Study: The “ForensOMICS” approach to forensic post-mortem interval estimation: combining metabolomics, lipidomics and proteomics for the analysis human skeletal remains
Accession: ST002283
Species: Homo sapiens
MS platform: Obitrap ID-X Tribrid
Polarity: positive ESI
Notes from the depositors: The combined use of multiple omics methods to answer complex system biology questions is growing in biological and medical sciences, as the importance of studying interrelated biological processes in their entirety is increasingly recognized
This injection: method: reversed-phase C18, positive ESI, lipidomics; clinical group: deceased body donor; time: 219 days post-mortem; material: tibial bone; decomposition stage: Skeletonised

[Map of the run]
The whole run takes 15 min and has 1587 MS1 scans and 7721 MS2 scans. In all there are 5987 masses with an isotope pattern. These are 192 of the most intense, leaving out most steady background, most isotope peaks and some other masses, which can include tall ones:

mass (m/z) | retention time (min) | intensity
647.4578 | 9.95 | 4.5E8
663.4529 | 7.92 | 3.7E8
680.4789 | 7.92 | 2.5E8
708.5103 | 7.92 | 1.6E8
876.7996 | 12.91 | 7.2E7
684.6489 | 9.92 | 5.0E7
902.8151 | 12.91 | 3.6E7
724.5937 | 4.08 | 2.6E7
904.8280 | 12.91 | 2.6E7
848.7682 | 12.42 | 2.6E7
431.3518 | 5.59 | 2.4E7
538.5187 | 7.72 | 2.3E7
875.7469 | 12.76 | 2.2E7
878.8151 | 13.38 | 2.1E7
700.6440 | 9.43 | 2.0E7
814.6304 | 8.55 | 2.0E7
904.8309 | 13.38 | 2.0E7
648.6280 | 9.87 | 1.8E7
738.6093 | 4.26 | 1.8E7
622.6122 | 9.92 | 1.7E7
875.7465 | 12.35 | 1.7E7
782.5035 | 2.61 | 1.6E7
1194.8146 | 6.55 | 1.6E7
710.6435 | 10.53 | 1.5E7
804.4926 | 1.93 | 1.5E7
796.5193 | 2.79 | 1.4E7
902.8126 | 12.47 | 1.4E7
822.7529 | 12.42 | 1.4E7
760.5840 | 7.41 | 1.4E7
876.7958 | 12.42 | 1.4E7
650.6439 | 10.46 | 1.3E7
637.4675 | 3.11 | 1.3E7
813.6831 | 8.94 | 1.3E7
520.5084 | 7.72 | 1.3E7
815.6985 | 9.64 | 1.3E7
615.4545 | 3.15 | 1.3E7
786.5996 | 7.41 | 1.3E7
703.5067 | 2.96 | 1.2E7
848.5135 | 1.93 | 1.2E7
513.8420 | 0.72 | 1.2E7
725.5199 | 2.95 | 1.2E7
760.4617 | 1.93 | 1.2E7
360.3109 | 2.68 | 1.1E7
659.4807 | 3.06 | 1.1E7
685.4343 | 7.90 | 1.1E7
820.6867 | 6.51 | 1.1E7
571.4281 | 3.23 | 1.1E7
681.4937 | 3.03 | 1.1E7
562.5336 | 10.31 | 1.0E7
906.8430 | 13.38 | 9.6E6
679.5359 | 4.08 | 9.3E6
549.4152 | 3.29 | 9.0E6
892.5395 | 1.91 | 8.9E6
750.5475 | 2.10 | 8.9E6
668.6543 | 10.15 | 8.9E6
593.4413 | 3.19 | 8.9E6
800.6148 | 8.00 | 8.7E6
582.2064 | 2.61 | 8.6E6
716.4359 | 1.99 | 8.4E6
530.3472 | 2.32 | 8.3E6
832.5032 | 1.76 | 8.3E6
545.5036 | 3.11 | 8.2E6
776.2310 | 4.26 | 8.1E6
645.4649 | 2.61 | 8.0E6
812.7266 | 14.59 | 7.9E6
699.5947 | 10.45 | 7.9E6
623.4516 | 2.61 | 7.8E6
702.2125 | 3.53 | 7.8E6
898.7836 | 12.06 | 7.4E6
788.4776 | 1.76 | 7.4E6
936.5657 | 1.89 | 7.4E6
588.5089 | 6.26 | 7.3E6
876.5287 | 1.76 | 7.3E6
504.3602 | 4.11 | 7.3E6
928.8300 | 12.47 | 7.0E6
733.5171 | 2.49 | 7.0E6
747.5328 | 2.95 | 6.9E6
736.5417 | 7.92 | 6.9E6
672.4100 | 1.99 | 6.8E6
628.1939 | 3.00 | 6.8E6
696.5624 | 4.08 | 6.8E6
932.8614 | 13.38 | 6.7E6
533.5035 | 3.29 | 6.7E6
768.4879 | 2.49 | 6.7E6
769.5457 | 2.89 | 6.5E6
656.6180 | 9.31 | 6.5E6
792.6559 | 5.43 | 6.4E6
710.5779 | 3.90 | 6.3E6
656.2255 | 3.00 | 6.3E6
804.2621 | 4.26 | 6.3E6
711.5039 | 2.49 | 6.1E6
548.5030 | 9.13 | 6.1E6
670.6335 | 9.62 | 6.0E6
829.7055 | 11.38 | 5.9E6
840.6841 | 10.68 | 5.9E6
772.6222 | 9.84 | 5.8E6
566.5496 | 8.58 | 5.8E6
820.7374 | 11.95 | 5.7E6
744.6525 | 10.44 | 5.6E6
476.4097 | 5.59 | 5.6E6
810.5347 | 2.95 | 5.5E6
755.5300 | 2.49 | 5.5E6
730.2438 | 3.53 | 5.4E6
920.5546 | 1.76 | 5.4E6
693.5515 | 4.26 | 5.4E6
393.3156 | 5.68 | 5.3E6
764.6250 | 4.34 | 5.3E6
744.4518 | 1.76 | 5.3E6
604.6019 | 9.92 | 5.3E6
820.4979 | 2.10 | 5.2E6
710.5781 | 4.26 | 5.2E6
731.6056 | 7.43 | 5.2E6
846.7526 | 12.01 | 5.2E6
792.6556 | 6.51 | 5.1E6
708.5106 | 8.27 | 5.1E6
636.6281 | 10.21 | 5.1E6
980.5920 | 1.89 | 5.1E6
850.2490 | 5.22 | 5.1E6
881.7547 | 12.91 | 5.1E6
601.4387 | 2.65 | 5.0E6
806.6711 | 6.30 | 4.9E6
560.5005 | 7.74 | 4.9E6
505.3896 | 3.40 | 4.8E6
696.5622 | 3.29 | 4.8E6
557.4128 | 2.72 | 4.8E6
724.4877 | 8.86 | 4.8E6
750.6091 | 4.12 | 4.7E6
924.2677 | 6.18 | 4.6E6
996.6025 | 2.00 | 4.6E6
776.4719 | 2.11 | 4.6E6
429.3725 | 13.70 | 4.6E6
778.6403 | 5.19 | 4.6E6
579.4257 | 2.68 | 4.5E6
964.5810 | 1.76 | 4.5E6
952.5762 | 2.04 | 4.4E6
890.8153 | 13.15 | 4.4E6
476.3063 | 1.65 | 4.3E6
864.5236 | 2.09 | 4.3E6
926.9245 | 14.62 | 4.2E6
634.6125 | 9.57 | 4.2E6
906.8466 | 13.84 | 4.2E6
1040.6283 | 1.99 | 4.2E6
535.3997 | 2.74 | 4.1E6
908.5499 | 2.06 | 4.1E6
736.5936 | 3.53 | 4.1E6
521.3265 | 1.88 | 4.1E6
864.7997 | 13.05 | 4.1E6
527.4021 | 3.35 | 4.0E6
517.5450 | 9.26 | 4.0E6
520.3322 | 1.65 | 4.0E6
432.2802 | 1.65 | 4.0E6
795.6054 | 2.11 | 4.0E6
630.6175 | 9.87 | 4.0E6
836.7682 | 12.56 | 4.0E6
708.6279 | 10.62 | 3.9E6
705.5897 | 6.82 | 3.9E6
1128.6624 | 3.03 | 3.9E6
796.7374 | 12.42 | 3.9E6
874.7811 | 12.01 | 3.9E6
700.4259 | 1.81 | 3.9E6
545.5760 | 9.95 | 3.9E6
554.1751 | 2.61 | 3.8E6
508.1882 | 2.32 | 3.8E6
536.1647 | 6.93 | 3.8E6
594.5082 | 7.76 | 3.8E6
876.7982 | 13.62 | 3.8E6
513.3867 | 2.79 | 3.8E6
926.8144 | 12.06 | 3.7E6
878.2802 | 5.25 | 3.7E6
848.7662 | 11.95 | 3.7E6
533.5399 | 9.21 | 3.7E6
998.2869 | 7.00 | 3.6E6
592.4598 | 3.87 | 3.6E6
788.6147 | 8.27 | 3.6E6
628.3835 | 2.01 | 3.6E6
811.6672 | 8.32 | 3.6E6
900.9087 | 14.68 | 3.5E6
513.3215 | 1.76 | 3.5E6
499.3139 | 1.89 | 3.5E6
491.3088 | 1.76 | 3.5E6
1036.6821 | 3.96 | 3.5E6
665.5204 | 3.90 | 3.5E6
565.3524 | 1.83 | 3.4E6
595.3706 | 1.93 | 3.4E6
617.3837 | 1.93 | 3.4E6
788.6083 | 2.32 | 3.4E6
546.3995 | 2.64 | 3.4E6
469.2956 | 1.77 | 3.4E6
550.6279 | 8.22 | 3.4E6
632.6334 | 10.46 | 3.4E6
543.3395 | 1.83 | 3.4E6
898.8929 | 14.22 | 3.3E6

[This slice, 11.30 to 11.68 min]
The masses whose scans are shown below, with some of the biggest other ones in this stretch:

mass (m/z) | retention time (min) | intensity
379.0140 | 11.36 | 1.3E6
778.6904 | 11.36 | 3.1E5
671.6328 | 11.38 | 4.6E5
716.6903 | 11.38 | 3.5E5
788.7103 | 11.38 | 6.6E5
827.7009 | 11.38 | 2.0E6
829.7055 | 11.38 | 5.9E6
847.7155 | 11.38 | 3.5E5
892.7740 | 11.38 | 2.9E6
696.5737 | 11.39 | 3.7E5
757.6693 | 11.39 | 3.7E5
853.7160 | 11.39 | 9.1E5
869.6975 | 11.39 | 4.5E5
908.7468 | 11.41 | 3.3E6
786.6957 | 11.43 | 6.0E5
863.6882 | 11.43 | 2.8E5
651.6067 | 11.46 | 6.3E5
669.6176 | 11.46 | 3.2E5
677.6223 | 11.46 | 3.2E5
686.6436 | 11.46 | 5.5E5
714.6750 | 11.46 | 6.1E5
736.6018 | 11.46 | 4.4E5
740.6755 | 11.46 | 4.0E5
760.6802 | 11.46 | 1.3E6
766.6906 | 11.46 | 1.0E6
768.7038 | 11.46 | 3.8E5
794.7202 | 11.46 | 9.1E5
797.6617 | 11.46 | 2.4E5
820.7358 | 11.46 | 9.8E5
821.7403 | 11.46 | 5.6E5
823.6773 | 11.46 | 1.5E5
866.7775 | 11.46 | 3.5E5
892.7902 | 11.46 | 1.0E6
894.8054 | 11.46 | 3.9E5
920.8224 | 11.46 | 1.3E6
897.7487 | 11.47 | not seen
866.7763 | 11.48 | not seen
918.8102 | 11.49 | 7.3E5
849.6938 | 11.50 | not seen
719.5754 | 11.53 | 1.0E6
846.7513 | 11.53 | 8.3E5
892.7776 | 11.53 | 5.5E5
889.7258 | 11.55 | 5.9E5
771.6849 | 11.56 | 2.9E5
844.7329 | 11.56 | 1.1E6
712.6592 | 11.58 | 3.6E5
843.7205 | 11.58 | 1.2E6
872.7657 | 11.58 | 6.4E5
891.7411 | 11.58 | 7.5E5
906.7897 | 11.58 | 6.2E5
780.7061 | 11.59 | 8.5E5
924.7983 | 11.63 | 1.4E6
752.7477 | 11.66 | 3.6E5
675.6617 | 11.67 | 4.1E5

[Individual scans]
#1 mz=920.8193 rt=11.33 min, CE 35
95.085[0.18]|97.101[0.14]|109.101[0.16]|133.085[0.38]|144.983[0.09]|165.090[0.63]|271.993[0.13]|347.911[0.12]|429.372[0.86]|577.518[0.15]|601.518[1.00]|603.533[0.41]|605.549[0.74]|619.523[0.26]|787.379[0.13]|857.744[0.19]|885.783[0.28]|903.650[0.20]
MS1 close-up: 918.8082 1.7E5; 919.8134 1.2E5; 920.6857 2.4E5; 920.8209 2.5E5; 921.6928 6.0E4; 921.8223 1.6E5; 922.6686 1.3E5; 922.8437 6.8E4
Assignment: Best ion formula, uncertain: C57H108NO7+.

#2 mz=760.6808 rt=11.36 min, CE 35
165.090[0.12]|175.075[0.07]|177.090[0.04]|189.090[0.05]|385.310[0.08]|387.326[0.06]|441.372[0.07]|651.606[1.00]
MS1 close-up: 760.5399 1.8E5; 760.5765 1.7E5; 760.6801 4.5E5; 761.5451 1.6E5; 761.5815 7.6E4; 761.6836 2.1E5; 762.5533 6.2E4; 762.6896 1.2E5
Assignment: Ion C48H90NO5+, likely [M+NH4]+ of C48H86O5; structure open. Class: Prenol lipids.

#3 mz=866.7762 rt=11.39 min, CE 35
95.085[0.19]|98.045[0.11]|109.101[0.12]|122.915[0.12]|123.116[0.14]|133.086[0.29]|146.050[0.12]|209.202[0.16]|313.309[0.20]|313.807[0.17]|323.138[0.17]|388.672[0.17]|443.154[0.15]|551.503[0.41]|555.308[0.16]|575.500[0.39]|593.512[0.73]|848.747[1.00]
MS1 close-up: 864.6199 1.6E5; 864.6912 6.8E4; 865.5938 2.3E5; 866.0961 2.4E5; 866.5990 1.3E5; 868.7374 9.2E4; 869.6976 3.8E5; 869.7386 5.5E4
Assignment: Best ion formula, uncertain: C53H104NO7+.

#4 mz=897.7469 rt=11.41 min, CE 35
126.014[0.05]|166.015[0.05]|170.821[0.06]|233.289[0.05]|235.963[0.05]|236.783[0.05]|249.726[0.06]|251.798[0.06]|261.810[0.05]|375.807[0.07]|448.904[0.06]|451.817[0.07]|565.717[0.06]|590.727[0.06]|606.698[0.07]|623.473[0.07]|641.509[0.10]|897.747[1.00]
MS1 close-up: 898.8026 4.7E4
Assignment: Best ion formula, uncertain: C55H102NaO7+. This scan alone may not settle the call.

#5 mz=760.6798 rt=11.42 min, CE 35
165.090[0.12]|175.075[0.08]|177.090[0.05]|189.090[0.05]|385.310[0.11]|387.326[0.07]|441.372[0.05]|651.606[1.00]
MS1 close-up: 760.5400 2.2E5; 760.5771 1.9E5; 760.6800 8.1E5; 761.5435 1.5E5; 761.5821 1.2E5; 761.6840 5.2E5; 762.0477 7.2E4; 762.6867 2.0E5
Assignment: Ion C48H90NO5+, likely [M+NH4]+ of C48H86O5; structure open. Class: Prenol lipids.

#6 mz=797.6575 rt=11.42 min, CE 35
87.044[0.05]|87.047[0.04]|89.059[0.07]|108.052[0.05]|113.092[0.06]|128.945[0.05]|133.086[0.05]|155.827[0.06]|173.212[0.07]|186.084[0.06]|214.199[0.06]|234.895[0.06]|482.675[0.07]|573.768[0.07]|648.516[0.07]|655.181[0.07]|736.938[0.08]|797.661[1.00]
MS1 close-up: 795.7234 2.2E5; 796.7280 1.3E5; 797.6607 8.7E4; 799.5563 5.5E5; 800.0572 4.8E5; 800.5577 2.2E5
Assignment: Best ion formula, uncertain: C49H90NaO6+. This scan alone may not settle the call.

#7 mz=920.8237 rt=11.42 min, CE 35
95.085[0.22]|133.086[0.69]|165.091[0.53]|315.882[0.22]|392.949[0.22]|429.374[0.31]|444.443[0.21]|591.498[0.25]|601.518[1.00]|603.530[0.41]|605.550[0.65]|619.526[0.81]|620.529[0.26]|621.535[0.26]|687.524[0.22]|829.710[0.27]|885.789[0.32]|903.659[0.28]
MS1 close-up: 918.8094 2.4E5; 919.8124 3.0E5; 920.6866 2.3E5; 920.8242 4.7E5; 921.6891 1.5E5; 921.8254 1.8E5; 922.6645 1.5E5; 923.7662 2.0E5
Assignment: Ion formula C57H110NO7+; adduct and structure open. This scan alone may not settle the call.

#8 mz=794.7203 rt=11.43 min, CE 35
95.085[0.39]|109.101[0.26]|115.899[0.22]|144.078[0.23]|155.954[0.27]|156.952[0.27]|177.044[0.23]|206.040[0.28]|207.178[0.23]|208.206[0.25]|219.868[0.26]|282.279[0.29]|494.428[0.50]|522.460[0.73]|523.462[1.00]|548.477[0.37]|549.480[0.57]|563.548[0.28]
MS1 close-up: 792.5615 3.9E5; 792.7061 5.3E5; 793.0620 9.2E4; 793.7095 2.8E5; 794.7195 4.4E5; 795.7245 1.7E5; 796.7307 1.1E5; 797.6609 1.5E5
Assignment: Best ion formula, uncertain: C49H96NO6+.

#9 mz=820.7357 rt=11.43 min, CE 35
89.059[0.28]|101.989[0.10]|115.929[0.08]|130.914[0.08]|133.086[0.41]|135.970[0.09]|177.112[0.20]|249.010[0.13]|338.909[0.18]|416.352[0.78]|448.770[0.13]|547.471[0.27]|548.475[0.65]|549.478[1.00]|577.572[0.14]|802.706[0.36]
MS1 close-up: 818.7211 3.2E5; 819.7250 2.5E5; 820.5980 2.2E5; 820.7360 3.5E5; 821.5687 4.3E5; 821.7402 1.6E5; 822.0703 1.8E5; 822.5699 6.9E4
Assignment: Ion formula C51H98NO6+; adduct and structure open. This scan alone may not settle the call.

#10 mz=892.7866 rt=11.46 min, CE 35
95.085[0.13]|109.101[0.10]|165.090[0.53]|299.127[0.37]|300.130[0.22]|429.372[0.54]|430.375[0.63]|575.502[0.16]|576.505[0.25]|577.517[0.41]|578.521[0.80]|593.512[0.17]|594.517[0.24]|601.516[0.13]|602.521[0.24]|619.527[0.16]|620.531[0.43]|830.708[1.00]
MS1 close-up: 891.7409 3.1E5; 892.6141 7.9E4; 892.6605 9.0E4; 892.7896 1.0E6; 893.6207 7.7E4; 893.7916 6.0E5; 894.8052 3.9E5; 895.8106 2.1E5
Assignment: Best ion formula, uncertain: C55H104NO7+. The selected precursor is its M+2 isotope peak.

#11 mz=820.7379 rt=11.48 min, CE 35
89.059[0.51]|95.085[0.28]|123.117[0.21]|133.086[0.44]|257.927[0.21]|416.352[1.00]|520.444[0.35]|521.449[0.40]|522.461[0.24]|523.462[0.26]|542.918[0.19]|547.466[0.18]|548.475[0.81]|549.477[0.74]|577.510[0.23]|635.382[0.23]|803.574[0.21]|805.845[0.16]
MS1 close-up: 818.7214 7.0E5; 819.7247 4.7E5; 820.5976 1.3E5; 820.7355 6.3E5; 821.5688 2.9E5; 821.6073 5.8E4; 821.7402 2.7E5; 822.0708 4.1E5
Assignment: Best ion formula, uncertain: C51H98NO6+.

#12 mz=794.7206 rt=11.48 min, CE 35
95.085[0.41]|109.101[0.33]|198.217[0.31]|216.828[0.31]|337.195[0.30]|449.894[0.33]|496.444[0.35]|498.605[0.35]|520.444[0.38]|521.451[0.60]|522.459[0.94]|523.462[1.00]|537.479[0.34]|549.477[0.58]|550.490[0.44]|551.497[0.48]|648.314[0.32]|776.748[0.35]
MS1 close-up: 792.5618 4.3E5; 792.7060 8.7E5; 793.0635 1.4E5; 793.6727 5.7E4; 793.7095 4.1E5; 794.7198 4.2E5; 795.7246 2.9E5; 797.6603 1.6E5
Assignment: Ion formula C49H96NO6+; adduct and structure open.

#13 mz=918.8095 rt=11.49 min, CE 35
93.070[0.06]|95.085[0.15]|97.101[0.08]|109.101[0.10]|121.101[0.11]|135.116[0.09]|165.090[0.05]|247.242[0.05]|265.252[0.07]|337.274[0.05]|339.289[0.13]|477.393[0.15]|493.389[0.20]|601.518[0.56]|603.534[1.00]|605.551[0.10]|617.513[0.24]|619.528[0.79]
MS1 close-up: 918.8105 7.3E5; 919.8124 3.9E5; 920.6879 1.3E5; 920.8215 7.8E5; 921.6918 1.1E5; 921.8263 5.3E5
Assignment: Ion formula C57H108NO7+; adduct and structure open. Class: Glycerolipids.

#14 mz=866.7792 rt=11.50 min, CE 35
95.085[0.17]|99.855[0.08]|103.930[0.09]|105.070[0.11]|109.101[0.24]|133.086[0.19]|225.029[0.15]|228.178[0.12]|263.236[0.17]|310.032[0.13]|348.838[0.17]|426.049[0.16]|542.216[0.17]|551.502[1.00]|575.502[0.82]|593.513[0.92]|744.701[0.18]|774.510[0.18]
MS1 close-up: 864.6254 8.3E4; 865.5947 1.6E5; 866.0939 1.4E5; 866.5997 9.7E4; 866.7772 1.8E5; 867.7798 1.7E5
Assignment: Ion C53H104NO7+, likely [M+NH4]+ of C53H100O7; structure open. Class: Glycerolipids.

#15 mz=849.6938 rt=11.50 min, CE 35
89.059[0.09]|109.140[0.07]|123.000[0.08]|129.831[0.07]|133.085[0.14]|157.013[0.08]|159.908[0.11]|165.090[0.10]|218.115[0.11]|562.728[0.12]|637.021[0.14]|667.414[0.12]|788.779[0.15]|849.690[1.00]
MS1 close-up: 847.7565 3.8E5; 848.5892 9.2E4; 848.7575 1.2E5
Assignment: Best ion formula, uncertain: C53H94NaO6+. This scan alone may not settle the call.

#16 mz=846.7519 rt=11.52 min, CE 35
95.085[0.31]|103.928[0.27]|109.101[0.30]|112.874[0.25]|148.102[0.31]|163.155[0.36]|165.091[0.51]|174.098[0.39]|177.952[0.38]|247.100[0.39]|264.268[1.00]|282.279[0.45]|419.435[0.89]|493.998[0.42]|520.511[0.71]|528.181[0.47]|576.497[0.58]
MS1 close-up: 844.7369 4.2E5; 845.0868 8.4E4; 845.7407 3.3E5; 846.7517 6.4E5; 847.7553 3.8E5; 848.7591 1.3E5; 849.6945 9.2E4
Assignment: Best ion formula, uncertain: C53H100NO6+.

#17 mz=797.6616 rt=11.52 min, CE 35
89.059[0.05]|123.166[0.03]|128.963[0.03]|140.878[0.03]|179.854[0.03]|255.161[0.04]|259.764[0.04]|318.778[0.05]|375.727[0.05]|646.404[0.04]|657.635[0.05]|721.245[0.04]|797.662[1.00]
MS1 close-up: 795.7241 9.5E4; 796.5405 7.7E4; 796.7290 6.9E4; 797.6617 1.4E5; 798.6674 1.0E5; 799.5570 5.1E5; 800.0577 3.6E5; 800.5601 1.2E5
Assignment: Ion formula C49H90NaO6+; adduct and structure open. This scan alone may not settle the call.

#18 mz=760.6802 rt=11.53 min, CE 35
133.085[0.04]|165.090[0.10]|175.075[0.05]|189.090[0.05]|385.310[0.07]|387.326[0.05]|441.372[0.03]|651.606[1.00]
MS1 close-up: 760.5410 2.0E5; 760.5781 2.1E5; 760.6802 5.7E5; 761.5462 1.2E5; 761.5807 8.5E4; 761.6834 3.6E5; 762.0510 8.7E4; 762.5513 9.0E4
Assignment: Ion C48H90NO5+, likely [M+NH4]+ of C48H86O5; structure open. Class: Prenol lipids.

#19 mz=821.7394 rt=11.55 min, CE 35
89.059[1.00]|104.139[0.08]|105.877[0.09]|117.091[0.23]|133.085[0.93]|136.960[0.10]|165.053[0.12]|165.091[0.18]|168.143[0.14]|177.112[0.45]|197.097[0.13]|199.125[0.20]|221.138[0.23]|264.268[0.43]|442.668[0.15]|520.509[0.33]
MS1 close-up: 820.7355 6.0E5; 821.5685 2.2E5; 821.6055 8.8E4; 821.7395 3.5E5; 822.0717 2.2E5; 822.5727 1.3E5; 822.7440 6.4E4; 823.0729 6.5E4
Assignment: Ion formula C51H98NO6+; adduct and structure open. Class: Glycerolipids. The selected precursor is its M+1 isotope peak. The spectrum may be mixed.

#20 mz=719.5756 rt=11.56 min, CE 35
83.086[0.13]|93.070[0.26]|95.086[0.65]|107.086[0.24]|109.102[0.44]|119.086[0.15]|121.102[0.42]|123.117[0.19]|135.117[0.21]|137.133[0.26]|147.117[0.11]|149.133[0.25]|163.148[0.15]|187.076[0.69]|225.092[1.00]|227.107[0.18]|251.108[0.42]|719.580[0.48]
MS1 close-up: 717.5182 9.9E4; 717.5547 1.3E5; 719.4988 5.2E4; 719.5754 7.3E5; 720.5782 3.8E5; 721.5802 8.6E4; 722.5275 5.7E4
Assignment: Ion C51H75O2+, likely [M+H]+ of C51H74O2; structure open. Class: Prenol lipids.
Ranked candidates for C51H74O2 [M+H]+:
- Dihydromenaquinone-8, CC(C)=CCCC(C)=CCCC(C)=CCCC(C)=CCCC(C)=CCCC(C)=CCCC(C)CCCC(C)=CCC1=C(C)C(=O)c2ccccc2C1=O: 0.14
- not listed: 0.86

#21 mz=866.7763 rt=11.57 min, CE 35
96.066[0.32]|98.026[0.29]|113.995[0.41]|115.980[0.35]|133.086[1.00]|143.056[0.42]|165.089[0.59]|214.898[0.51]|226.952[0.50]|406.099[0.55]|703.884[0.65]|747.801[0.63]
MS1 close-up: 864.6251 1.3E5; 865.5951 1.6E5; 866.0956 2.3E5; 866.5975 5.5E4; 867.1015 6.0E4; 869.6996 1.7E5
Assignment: Ion formula C53H104NO7+; adduct and structure open. This scan alone may not settle the call.

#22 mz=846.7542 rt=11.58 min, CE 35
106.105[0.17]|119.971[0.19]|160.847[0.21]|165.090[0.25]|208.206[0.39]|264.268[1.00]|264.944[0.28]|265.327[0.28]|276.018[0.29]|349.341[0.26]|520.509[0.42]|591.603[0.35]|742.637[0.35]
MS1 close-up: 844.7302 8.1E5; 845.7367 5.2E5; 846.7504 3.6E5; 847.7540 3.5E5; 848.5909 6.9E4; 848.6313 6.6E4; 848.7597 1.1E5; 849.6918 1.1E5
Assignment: Best ion formula, uncertain: C53H100NO6+.

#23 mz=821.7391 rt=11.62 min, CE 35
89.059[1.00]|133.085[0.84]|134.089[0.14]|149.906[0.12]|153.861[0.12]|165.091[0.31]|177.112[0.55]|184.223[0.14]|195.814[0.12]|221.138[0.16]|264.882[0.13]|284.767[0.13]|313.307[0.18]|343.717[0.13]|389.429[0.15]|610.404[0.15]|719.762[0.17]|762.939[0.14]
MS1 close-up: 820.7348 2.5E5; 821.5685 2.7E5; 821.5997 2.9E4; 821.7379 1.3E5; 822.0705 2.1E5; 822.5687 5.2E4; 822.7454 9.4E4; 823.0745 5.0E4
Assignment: Best ion formula, uncertain: C51H98NO6+. The spectrum may be mixed.

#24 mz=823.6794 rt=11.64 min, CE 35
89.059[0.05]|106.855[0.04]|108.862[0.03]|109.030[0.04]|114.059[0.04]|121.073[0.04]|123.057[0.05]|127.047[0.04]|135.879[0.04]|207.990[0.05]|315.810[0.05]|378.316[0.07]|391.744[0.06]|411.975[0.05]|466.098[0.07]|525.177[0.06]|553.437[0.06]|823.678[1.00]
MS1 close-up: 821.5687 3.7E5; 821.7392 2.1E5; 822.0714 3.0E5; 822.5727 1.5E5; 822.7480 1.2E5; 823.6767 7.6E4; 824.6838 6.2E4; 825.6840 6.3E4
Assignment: Best ion formula, uncertain: C51H92NaO6+. This scan alone may not settle the call.

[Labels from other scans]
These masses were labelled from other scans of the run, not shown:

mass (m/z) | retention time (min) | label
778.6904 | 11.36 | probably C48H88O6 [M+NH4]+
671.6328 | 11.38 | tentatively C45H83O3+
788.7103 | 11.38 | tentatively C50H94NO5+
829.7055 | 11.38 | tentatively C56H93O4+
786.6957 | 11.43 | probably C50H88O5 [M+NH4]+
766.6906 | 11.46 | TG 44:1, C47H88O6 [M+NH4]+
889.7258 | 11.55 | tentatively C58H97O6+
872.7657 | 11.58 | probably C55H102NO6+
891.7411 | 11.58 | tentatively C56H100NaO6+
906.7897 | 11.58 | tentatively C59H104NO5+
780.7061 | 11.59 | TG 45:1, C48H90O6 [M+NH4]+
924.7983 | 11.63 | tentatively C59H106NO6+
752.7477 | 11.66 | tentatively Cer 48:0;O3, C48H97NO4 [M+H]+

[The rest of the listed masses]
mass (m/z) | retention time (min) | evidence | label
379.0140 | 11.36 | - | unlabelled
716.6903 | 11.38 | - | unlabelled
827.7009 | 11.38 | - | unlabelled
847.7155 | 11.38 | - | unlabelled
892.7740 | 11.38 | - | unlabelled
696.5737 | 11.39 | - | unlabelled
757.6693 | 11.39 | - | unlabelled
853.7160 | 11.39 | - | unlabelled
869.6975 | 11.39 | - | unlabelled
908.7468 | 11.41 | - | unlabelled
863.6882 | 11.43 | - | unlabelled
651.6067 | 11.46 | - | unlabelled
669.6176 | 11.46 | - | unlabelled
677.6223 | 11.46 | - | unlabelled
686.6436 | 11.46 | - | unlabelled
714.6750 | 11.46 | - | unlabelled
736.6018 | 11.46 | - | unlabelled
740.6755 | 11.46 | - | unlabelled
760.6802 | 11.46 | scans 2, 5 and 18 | probably C48H86O5 [M+NH4]+
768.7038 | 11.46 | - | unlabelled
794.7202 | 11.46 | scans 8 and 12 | tentatively C49H96NO6+
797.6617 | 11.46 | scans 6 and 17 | tentatively C49H90NaO6+
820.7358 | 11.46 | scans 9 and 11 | probably C51H98NO6+
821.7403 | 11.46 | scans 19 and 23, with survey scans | probably an isotope peak of 820.7358
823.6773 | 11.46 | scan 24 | tentatively C51H92NaO6+
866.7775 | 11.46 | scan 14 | probably C53H100O7 [M+NH4]+
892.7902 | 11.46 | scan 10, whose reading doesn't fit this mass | unlabelled
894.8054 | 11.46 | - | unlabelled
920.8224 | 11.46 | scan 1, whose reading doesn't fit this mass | unlabelled
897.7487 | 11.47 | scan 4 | tentatively C55H102NaO7+ (not in the survey scan, so doubtful)
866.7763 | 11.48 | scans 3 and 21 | tentatively C53H104NO7+ (not in the survey scan, so doubtful)
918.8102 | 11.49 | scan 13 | C57H108NO7+
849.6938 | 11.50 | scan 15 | tentatively C53H94NaO6+ (not in the survey scan, so doubtful)
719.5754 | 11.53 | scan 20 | probably C51H74O2 [M+H]+
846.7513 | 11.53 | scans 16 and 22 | tentatively C53H100NO6+
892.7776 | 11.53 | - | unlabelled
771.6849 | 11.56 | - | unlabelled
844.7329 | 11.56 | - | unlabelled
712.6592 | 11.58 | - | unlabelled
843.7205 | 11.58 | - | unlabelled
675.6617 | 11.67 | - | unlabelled